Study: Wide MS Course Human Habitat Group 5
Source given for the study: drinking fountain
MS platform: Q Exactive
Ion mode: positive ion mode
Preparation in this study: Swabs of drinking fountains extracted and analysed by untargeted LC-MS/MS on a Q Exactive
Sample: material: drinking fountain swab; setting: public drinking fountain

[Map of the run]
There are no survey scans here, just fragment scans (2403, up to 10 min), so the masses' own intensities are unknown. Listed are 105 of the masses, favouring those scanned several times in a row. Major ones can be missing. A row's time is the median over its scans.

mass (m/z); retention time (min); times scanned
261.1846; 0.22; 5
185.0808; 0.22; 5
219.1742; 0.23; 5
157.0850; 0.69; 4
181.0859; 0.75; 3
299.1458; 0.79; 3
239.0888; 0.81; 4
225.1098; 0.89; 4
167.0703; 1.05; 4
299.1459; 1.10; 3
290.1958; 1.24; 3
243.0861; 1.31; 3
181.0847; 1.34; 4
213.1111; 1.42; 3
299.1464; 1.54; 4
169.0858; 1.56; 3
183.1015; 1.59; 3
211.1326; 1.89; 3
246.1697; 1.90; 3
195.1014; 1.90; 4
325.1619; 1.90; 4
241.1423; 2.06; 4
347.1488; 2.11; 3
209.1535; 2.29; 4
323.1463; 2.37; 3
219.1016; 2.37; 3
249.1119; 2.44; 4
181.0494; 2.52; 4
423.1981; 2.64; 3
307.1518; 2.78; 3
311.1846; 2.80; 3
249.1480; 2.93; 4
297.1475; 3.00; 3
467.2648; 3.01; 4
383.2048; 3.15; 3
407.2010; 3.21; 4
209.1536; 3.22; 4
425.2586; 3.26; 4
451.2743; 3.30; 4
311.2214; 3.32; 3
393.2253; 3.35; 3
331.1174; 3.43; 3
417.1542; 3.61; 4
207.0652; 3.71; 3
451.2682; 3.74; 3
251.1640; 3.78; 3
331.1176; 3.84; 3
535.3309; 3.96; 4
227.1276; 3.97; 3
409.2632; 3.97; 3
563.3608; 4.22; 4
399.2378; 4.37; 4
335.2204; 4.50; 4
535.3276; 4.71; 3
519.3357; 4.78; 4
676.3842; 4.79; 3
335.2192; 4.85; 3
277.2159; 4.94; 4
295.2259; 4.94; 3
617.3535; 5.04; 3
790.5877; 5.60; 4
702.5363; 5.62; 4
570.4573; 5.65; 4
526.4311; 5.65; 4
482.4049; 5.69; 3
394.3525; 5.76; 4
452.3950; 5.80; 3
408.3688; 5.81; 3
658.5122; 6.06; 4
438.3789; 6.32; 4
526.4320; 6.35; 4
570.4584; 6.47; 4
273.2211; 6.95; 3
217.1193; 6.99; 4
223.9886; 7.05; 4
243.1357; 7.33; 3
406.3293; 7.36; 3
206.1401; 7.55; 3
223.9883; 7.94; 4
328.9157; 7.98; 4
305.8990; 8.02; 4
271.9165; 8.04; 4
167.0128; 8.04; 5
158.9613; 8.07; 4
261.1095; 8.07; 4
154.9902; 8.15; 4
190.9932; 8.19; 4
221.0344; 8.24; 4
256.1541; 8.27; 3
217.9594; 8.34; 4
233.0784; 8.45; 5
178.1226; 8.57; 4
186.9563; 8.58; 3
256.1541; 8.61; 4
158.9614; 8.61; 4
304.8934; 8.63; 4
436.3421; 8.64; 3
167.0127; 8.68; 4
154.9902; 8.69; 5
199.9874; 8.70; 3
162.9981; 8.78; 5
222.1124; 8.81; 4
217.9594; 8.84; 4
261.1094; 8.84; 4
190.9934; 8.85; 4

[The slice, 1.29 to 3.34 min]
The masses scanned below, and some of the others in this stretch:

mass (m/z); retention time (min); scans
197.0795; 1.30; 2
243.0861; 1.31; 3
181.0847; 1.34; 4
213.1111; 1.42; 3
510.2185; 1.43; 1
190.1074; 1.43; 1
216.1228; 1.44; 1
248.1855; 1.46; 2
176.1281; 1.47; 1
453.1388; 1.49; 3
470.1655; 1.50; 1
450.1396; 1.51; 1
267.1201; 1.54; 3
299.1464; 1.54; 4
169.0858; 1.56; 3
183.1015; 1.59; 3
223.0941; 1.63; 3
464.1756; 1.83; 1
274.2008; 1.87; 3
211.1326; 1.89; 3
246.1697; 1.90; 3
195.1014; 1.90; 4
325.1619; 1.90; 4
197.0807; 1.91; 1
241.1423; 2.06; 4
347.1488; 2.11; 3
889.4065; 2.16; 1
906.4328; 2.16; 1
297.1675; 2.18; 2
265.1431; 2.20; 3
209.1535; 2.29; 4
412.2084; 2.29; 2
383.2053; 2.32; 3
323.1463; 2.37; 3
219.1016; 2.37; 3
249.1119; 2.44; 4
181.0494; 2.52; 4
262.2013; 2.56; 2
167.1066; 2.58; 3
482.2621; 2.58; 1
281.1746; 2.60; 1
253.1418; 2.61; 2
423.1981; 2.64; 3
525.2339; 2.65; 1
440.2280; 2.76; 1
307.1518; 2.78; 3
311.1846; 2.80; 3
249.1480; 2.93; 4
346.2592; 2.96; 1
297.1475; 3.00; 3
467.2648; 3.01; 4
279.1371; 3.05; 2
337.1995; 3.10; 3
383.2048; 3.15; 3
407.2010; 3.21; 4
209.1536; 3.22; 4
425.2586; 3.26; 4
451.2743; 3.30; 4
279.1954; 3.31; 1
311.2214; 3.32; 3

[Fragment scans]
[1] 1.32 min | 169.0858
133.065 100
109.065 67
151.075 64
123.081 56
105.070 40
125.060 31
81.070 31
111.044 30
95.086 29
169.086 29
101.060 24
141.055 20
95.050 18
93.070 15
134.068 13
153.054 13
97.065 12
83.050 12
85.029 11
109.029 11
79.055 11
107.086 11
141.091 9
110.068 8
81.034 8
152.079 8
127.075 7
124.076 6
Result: The ion is C9H13O3+. Confidence 1.00.
Fragment ions: 169.086 C9H13O3+ (precursor); 153.054 C8H9O3+ loss of CH4; 151.075 C9H11O2+ loss of H2O; 141.091 C8H13O2+ loss of CO; 141.055 C7H9O3+ loss of C2H4; 133.065 C9H9O+ loss of 2 H2O; 127.075 C7H11O2+ loss of C2H2O; 125.060 C7H9O2+ loss of C2H4O; 111.044 C6H7O2+ loss of C3H6O; 109.065 C7H9O+ loss of C2H4O2; 109.029 C6H5O2+ loss of C3H8O; 107.086 C8H11+ loss of CH2O3; 105.070 C8H9+ loss of CH2O2 + H2O; 101.060 C5H9O2+ loss of C4H4O; 97.065 C6H9O+ loss of C3H4O2; 95.086 C7H11+ loss of C2H2O3; 95.050 C6H7O+ loss of C3H6O2; 93.070 C7H9+ loss of C2H4O3; 85.029 C4H5O2+ loss of C5H8O; 83.050 C5H7O+ loss of C4H6O2; 81.070 C6H9+ loss of C3H4O3; 81.034 C5H5O+ loss of C4H8O2; 79.055 C6H7+ loss of C3H6O3

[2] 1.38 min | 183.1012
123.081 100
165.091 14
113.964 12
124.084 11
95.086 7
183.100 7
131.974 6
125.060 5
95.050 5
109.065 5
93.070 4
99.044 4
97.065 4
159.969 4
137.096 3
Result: The ion is C10H15O3+. Confidence 0.99.
Fragment ions: 183.100 C10H15O3+ (precursor); 165.091 C10H13O2+ loss of H2O; 125.060 C7H9O2+ loss of C3H6O; 109.065 C7H9O+ loss of C3H6O2; 95.086 C7H11+ loss of C3H4O3; 95.050 C6H7O+ loss of C4H8O2; 93.070 C7H9+ loss of C3H6O3

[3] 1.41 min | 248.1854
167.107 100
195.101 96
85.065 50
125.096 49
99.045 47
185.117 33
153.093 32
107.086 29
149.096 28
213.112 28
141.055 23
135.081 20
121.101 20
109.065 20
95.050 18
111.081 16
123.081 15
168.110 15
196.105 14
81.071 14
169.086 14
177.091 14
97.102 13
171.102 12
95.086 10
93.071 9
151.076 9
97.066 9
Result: Ion C12H26NO4+, likely [M+NH4]+ of C12H22O4; structure open. Confidence 0.91.
Fragment ions: 185.117 C10H17O3+; 171.102 C9H15O3+; 167.107 C10H15O2+; 111.081 C7H11O+; 109.065 C7H9O+; 107.086 C8H11+; 99.045 C5H7O2+; 97.102 C7H13+; 95.086 C7H11+; 95.050 C6H7O+; 85.065 C5H9O+; 81.071 C6H9+

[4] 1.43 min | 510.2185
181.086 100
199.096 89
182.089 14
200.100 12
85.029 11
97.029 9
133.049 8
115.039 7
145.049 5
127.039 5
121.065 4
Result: Ion C21H36NO13+, likely [M+NH4]+ of C21H32O13; structure open. Confidence 0.94.
Fragment ions: 199.096 C10H15O4+; 181.086 C10H13O3+; 145.049 C6H9O4+; 133.049 C5H9O4+; 127.039 C6H7O3+; 115.039 C5H7O3+; 97.029 C5H5O2+; 85.029 C4H5O2+

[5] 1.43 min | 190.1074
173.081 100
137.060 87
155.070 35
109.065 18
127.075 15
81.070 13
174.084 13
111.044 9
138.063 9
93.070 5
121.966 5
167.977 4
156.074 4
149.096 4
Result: The ion is C8H16NO4+. Confidence 1.00.
Fragment ions: 173.081 C8H13O4+ loss of NH3; 155.070 C8H11O3+ loss of H2O + NH3; 137.060 C8H9O2+ loss of 2 H2O + NH3; 127.075 C7H11O2+ loss of CH5NO2; 111.044 C6H7O2+; 109.065 C7H9O+; 93.070 C7H9+; 81.070 C6H9+

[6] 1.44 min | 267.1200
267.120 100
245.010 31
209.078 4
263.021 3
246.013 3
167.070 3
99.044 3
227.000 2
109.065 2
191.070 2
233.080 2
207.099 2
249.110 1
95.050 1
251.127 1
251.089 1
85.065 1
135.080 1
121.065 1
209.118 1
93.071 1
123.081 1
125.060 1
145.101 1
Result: Tentative composition C12H20NaO5+. A better scan would help confirm this.

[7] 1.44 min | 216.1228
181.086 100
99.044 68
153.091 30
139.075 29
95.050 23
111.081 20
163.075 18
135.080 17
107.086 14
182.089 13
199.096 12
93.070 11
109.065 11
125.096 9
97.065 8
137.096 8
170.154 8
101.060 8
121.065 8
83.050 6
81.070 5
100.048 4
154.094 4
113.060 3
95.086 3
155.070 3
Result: The ion is C10H18NO4+. May be an in-source fragment. Confidence 1.00.
Fragment ions: 199.096 C10H15O4+ loss of NH3; 181.086 C10H13O3+ loss of H2O + NH3; 163.075 C10H11O2+ loss of 2 H2O + NH3; 139.075 C8H11O2+ loss of C2H7NO2; 137.096 C9H13O+ loss of CH5NO3; 121.065 C8H9O+; 111.081 C7H11O+; 109.065 C7H9O+; 107.086 C8H11+; 101.060 C5H9O2+; 99.044 C5H7O2+; 97.065 C6H9O+; 95.050 C6H7O+; 93.070 C7H9+; 83.050 C5H7O+; 81.070 C6H9+

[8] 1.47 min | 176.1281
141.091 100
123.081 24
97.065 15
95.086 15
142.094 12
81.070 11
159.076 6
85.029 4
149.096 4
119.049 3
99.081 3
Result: Ion C8H18NO3+, likely [M+NH4]+ of C8H14O3; structure open. Confidence 0.91.
Fragment ions: 141.091 C8H13O2+ loss of H2O + NH3; 97.065 C6H9O+; 95.086 C7H11+; 85.029 C4H5O2+; 81.070 C6H9+

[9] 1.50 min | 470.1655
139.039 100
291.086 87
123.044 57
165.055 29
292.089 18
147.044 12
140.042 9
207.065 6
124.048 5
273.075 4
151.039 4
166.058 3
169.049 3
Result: [M+NH4]+ of C21H24O11; a weak lead is Catechin 7-O-glucopyranoside, OCC1OC(Oc2cc(O)c3c(c2)OC(c2ccc(O)c(O)c2)C(O)C3)C(O)C(O)C1O or something close to it. Confidence 0.53. Likely class: Flavonoids.
Candidates for C21H24O11 [M+NH4]+, with the chance of each: Catechin 7-O-glucopyranoside, OCC1OC(Oc2cc(O)c3c(c2)OC(c2ccc(O)c(O)c2)C(O)C3)C(O)C(O)C1O 29%; Catechin 3-O-glucose, OCC1OC(OC2Cc3c(O)cc(O)cc3OC2c2ccc(O)c(O)c2)C(O)C(O)C1O 11%; Catechin-5-O-glucoside, OCC1OC(Oc2cc(O)cc3c2CC(O)C(c2ccc(O)c(O)c2)O3)C(O)C(O)C1O 10%; Catechin 3'-glucoside, OCC1OC(Oc2cc(C3Oc4cc(O)cc(O)c4CC3O)ccc2O)C(O)C(O)C1O 4%; Catechin 4'-O-glucopyranoside, OCC1OC(Oc2ccc(C3Oc4cc(O)cc(O)c4CC3O)cc2O)C(O)C(O)C1O 4%; something else 42%
Fragment ions: 291.086 C15H15O6+; 273.075 C15H13O5+; 207.065 C11H11O4+; 165.055 C9H9O3+; 151.039 C8H7O3+; 147.044 C9H7O2+; 139.039 C7H7O3+; 123.044 C7H7O2+

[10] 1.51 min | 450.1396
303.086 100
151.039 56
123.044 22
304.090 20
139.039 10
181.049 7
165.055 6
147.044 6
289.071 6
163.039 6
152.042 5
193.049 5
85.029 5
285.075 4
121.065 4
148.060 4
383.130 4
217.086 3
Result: Tentative composition C21H24NO10+. Confidence 0.52.
Fragment ions: 303.086 C16H15O6+; 289.071 C15H13O6+; 285.075 C16H13O5+; 193.049 C10H9O4+; 181.049 C9H9O4+; 165.055 C9H9O3+; 163.039 C9H7O3+; 151.039 C8H7O3+; 148.060 C5H10NO4+; 147.044 C9H7O2+; 139.039 C7H7O3+; 123.044 C7H7O2+; 121.065 C8H9O+; 85.029 C4H5O2+

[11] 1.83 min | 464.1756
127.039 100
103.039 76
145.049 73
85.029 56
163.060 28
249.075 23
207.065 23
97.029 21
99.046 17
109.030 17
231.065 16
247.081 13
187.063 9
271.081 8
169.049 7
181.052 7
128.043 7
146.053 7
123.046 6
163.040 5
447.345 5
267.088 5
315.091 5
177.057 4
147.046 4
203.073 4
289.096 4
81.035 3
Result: [M+NH4]+ of C19H26O12; a weak lead is COc1cc(OC2OC(COC(=O)CC(C)(O)CC(=O)O)C(O)C(O)C2O)ccc1O or something close to it. Confidence 0.51.
Candidates for C19H26O12 [M+NH4]+, with the chance of each: COc1cc(OC2OC(COC(=O)CC(C)(O)CC(=O)O)C(O)C(O)C2O)ccc1O 28%; something else 72%
Fragment ions: 315.091 C10H19O11+; 271.081 C12H15O7+; 249.075 C13H13O5+; 247.081 C10H15O7+; 231.065 C13H11O4+; 207.065 C11H11O4+; 169.049 C8H9O4+; 163.060 C6H11O5+; 163.040 C9H7O3+; 145.049 C6H9O4+; 127.039 C6H7O3+; 103.039 C4H7O3+; 97.029 C5H5O2+; 85.029 C4H5O2+

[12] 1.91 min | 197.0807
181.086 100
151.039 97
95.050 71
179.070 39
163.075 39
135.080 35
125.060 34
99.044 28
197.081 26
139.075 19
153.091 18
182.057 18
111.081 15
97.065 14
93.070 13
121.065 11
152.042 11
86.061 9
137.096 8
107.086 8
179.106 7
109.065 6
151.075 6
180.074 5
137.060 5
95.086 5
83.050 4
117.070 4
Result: The ion is C10H13O4+. Confidence 1.00.
Fragment ions: 197.081 C10H13O4+ (precursor); 182.057 C9H10O4+•; 179.070 C10H11O3+ loss of H2O; 151.075 C9H11O2+ loss of CH2O2; 151.039 C8H7O3+ loss of C2H6O; 139.075 C8H11O2+ loss of C2H2O2; 137.060 C8H9O2+ loss of C2H4O2; 125.060 C7H9O2+ loss of C3H4O2; 121.065 C8H9O+ loss of C2H4O3; 111.081 C7H11O+ loss of C3H2O3; 109.065 C7H9O+ loss of C3H4O3; 107.086 C8H11+ loss of C2H2O4; 99.044 C5H7O2+ loss of C5H6O2; 97.065 C6H9O+; 95.086 C7H11+; 95.050 C6H7O+; 93.070 C7H9+; 83.050 C5H7O+

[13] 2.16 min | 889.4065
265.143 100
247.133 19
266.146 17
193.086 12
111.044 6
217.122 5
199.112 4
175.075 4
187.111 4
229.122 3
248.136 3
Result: [2M+H]+ of C21H32O10; a weak lead is dihydrophaseic acid 4-O-glucoside, CC(C=CC1(O)C2(C)COC1(C)CC(OC1OC(CO)C(O)C(O)C1O)C2)=CC(=O)O or something close to it. This ion alone may not settle the call. Confidence 0.57.
Fragment ions: 265.143 C15H21O4+; 247.133 C15H19O3+; 217.122 C14H17O2+; 199.112 C14H15O+; 193.086 C11H13O3+; 111.044 C6H7O2+

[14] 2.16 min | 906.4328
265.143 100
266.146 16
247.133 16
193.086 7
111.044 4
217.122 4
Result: Appears at about the same time as scan 13, and the two masses fit one molecule, C21H32O10, as [2M+H]+ there and [2M+NH4]+ here. [2M+NH4]+ of C21H32O10; a weak lead is dihydrophaseic acid 4-O-glucoside, CC(C=CC1(O)C2(C)COC1(C)CC(OC1OC(CO)C(O)C(O)C1O)C2)=CC(=O)O or something close to it. This ion alone may not settle the call. Confidence 0.65.
Fragment ions: 265.143 C15H21O4+; 247.133 C15H19O3+; 193.086 C11H13O3+; 111.044 C6H7O2+

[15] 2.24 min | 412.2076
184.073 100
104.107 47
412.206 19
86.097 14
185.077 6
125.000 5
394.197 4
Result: A weak lead: LPC 9:1;O, C17H34NO8P, [M+H]+. Confidence 0.73.
Fragment ions: 412.206 C17H35NO8P+ (precursor); 184.073 C5H15NO4P+; 125.000 C2H6O4P+; 104.107 C5H14NO+; 86.097 C5H12N+

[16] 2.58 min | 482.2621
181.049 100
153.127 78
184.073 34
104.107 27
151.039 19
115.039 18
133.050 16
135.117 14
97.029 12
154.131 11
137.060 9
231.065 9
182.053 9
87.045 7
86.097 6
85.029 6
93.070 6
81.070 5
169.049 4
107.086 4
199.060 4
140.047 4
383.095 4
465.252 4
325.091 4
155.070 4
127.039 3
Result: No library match. No confident formula. Low-mass fragments fit 153.127 C10H17O+, 135.117 C10H15+, 133.050 C5H9O4+, 115.039 C5H7O3+, 104.107 C5H14NO+, 97.029 C5H5O2+, 93.070 C7H9+, 87.045 C4H7O2+, 86.097 C5H12N+, 85.029 C4H5O2+. Commonly read as 104.107 (choline), though other structures fit.

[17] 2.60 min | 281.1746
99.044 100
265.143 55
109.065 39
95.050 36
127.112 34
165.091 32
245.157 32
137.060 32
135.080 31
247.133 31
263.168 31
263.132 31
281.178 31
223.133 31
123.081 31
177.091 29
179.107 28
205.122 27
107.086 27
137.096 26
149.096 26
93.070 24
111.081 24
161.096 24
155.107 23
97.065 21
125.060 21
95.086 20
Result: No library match. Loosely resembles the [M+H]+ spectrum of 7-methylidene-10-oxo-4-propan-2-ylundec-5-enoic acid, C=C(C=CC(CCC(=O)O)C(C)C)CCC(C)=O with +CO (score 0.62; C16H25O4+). Ranked ion formulas (unconfirmed): C16H25O4+, score 0.63. Top candidate: [M+H]+ of C16H24O4. Assuming C16H25O4+: assigned product ions: 265.143 C15H21O4+, 247.133 C15H19O3+, 223.133 C13H19O3+, 205.122 C13H17O2+, 179.107 C11H15O2+, 177.091 C11H13O2+, 165.091 C10H13O2+, 161.096 C11H13O+, 155.107 C9H15O2+, 137.096 C9H13O+, 137.060 C8H9O2+, 127.112 C8H15O+, 125.060 C7H9O2+, 111.081 C7H11O+, 109.065 C7H9O+, 107.086 C8H11+, 99.044 C5H7O2+, 97.065 C6H9O+, 95.086 C7H11+, 95.050 C6H7O+, 93.070 C7H9+.

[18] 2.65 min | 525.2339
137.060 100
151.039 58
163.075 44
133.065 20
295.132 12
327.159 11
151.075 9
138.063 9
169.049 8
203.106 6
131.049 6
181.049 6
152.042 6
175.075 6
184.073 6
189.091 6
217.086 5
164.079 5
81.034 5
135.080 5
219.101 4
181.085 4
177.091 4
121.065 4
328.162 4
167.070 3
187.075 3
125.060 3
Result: [M+H]+ of C26H36O11; a weak lead is Secoisolariciresinol monoglucoside, COc1cc(CC(CO)C(COC2OC(CO)C(O)C(O)C2O)Cc2ccc(O)c(OC)c2)ccc1O or something close to it. Confidence 0.51.
Candidates for C26H36O11 [M+H]+, with the chance of each: Secoisolariciresinol monoglucoside, COc1cc(CC(CO)C(COC2OC(CO)C(O)C(O)C2O)Cc2ccc(O)c(OC)c2)ccc1O 27%; something else 73%
Fragment ions: 327.159 C20H23O4+; 219.101 C13H15O3+; 217.086 C13H13O3+; 203.106 C13H15O2+; 189.091 C12H13O2+; 181.085 C10H13O3+; 181.049 C9H9O4+; 175.075 C11H11O2+; 169.049 C8H9O4+; 163.075 C10H11O2+; 151.075 C9H11O2+; 151.039 C8H7O3+; 137.060 C8H9O2+; 133.065 C9H9O+; 131.049 C9H7O+; 81.034 C5H5O+

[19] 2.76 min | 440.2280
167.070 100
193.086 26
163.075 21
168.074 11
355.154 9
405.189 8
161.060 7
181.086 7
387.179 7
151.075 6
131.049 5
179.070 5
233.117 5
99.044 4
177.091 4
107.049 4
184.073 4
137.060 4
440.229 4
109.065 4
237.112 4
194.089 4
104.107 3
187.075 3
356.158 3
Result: Tentatively 5,5'-Dimethoxysecoisolariciresinol, COc1cc(CC(CO)C(CO)Cc2cc(OC)c(O)c(OC)c2)cc(OC)c1O (C22H30O8, [M+NH4]+). Confidence 0.52.
Candidates for C22H30O8 [M+NH4]+, with the chance of each: 5,5'-Dimethoxysecoisolariciresinol, COc1cc(CC(CO)C(CO)Cc2cc(OC)c(O)c(OC)c2)cc(OC)c1O 52%; something else 48%
Fragment ions: 440.229 C22H34NO8+ (precursor); 387.179 C22H27O6+ loss of 2 H2O + NH3; 355.154 C21H23O5+; 233.117 C14H17O3+; 193.086 C11H13O3+; 181.086 C10H13O3+; 179.070 C10H11O3+; 177.091 C11H13O2+; 167.070 C9H11O3+; 163.075 C10H11O2+; 161.060 C10H9O2+; 151.075 C9H11O2+; 131.049 C9H7O+; 107.049 C7H7O+; 99.044 C5H7O2+

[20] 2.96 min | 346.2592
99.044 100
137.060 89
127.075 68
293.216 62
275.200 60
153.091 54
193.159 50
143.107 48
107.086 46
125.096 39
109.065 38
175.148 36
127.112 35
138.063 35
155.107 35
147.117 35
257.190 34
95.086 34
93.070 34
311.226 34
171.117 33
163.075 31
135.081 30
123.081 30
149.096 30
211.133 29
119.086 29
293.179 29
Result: Tentative composition C18H36NO5+. Confidence 0.88.
Fragment ions: 275.200 C18H27O2+; 257.190 C18H25O+; 175.148 C13H19+; 171.117 C13H15+; 163.075 C10H11O2+; 155.107 C9H15O2+; 147.117 C11H15+; 143.107 C8H15O2+; 137.060 C8H9O2+; 127.112 C8H15O+; 127.075 C7H11O2+; 119.086 C9H11+; 109.065 C7H9O+; 107.086 C8H11+; 99.044 C5H7O2+; 95.086 C7H11+; 93.070 C7H9+

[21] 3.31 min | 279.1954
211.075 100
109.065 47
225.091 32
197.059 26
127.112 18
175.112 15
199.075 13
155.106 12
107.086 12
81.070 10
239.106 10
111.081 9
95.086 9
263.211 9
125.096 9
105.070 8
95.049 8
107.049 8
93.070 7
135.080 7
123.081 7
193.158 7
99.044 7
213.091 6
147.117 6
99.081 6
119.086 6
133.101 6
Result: The ion is C17H27O3+. Much of the strong signal is not assigned to this ion.

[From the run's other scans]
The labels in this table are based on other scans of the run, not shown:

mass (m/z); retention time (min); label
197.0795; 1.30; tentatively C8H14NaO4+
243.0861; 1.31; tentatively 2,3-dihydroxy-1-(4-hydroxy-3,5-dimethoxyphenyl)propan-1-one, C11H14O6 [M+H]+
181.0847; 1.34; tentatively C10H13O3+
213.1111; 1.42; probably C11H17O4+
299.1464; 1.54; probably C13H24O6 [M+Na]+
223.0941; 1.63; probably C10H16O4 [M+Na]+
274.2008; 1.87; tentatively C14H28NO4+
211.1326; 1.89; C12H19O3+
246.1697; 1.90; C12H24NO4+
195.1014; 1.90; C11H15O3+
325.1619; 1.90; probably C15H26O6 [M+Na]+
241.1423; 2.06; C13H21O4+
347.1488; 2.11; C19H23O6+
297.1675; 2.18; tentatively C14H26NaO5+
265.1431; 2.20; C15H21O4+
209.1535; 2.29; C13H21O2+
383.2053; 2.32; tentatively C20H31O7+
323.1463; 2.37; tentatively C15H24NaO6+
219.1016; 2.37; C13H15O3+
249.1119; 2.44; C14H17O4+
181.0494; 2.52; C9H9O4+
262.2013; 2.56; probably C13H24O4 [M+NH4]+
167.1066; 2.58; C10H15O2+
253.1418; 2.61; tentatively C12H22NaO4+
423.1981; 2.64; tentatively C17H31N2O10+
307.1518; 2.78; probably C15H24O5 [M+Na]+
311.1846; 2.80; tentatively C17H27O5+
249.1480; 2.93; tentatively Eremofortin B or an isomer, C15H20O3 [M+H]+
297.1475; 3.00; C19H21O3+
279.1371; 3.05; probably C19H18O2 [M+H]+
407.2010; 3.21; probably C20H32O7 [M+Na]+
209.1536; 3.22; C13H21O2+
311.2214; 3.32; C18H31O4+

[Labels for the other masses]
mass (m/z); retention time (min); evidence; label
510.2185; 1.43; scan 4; probably C21H32O13 [M+NH4]+
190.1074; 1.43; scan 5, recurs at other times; C8H16NO4+ (perhaps background, or a peak's tail)
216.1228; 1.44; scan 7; C10H18NO4+
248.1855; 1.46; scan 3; probably C12H22O4 [M+NH4]+
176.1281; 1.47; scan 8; probably C8H14O3 [M+NH4]+
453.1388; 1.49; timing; probably [M+H]+ of the molecule that gives 470.1655 (tentatively Catechin 7-O-glucopyranoside or an isomer)
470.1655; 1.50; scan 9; tentatively Catechin 7-O-glucopyranoside or an isomer, C21H24O11 [M+NH4]+
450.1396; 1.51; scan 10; tentatively C21H24NO10+
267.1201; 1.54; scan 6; tentatively C12H20NaO5+
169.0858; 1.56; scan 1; C9H13O3+
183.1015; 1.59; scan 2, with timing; probably [M+H-H2O]+ of the molecule that gives 223.0941 (C10H16O4)
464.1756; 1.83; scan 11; tentatively COc1cc(OC2OC(COC(=O)CC(C)(O)CC(=O)O)C(O)C(O)C2O)ccc1O or an isomer, C19H26O12 [M+NH4]+
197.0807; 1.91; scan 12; C10H13O4+
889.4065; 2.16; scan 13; tentatively dihydrophaseic acid 4-O-glucoside or an isomer, C21H32O10 [2M+H]+
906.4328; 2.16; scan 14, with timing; probably [2M+NH4]+ of the molecule that gives 889.4065 (tentatively dihydrophaseic acid 4-O-glucoside or an isomer)
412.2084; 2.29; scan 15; tentatively LPC 9:1;O, C17H34NO8P [M+H]+
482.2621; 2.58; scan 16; unlabelled
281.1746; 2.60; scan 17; unlabelled
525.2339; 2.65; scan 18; tentatively Secoisolariciresinol monoglucoside or an isomer, C26H36O11 [M+H]+
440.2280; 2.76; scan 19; tentatively 5,5'-Dimethoxysecoisolariciresinol, C22H30O8 [M+NH4]+
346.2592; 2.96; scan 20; tentatively C18H36NO5+
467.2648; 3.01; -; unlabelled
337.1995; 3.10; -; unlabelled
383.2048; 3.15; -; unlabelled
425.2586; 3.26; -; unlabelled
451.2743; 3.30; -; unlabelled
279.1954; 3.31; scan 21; probably C17H27O3+ (the spectrum may be mixed)

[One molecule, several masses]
- At 1.50 min, 2 masses probably come from one molecule, tentatively Catechin 7-O-glucopyranoside or an isomer (C21H24O11): 470.1655 [M+NH4]+ and 453.1388 [M+H]+.
- At 1.63 min, 2 masses probably come from one molecule, C10H16O4: 223.0941 [M+Na]+ and 183.1015 [M+H-H2O]+.
- At 2.16 min, 2 masses probably come from one molecule, tentatively dihydrophaseic acid 4-O-glucoside or an isomer (C21H32O10): 889.4065 [2M+H]+ and 906.4328 [2M+NH4]+.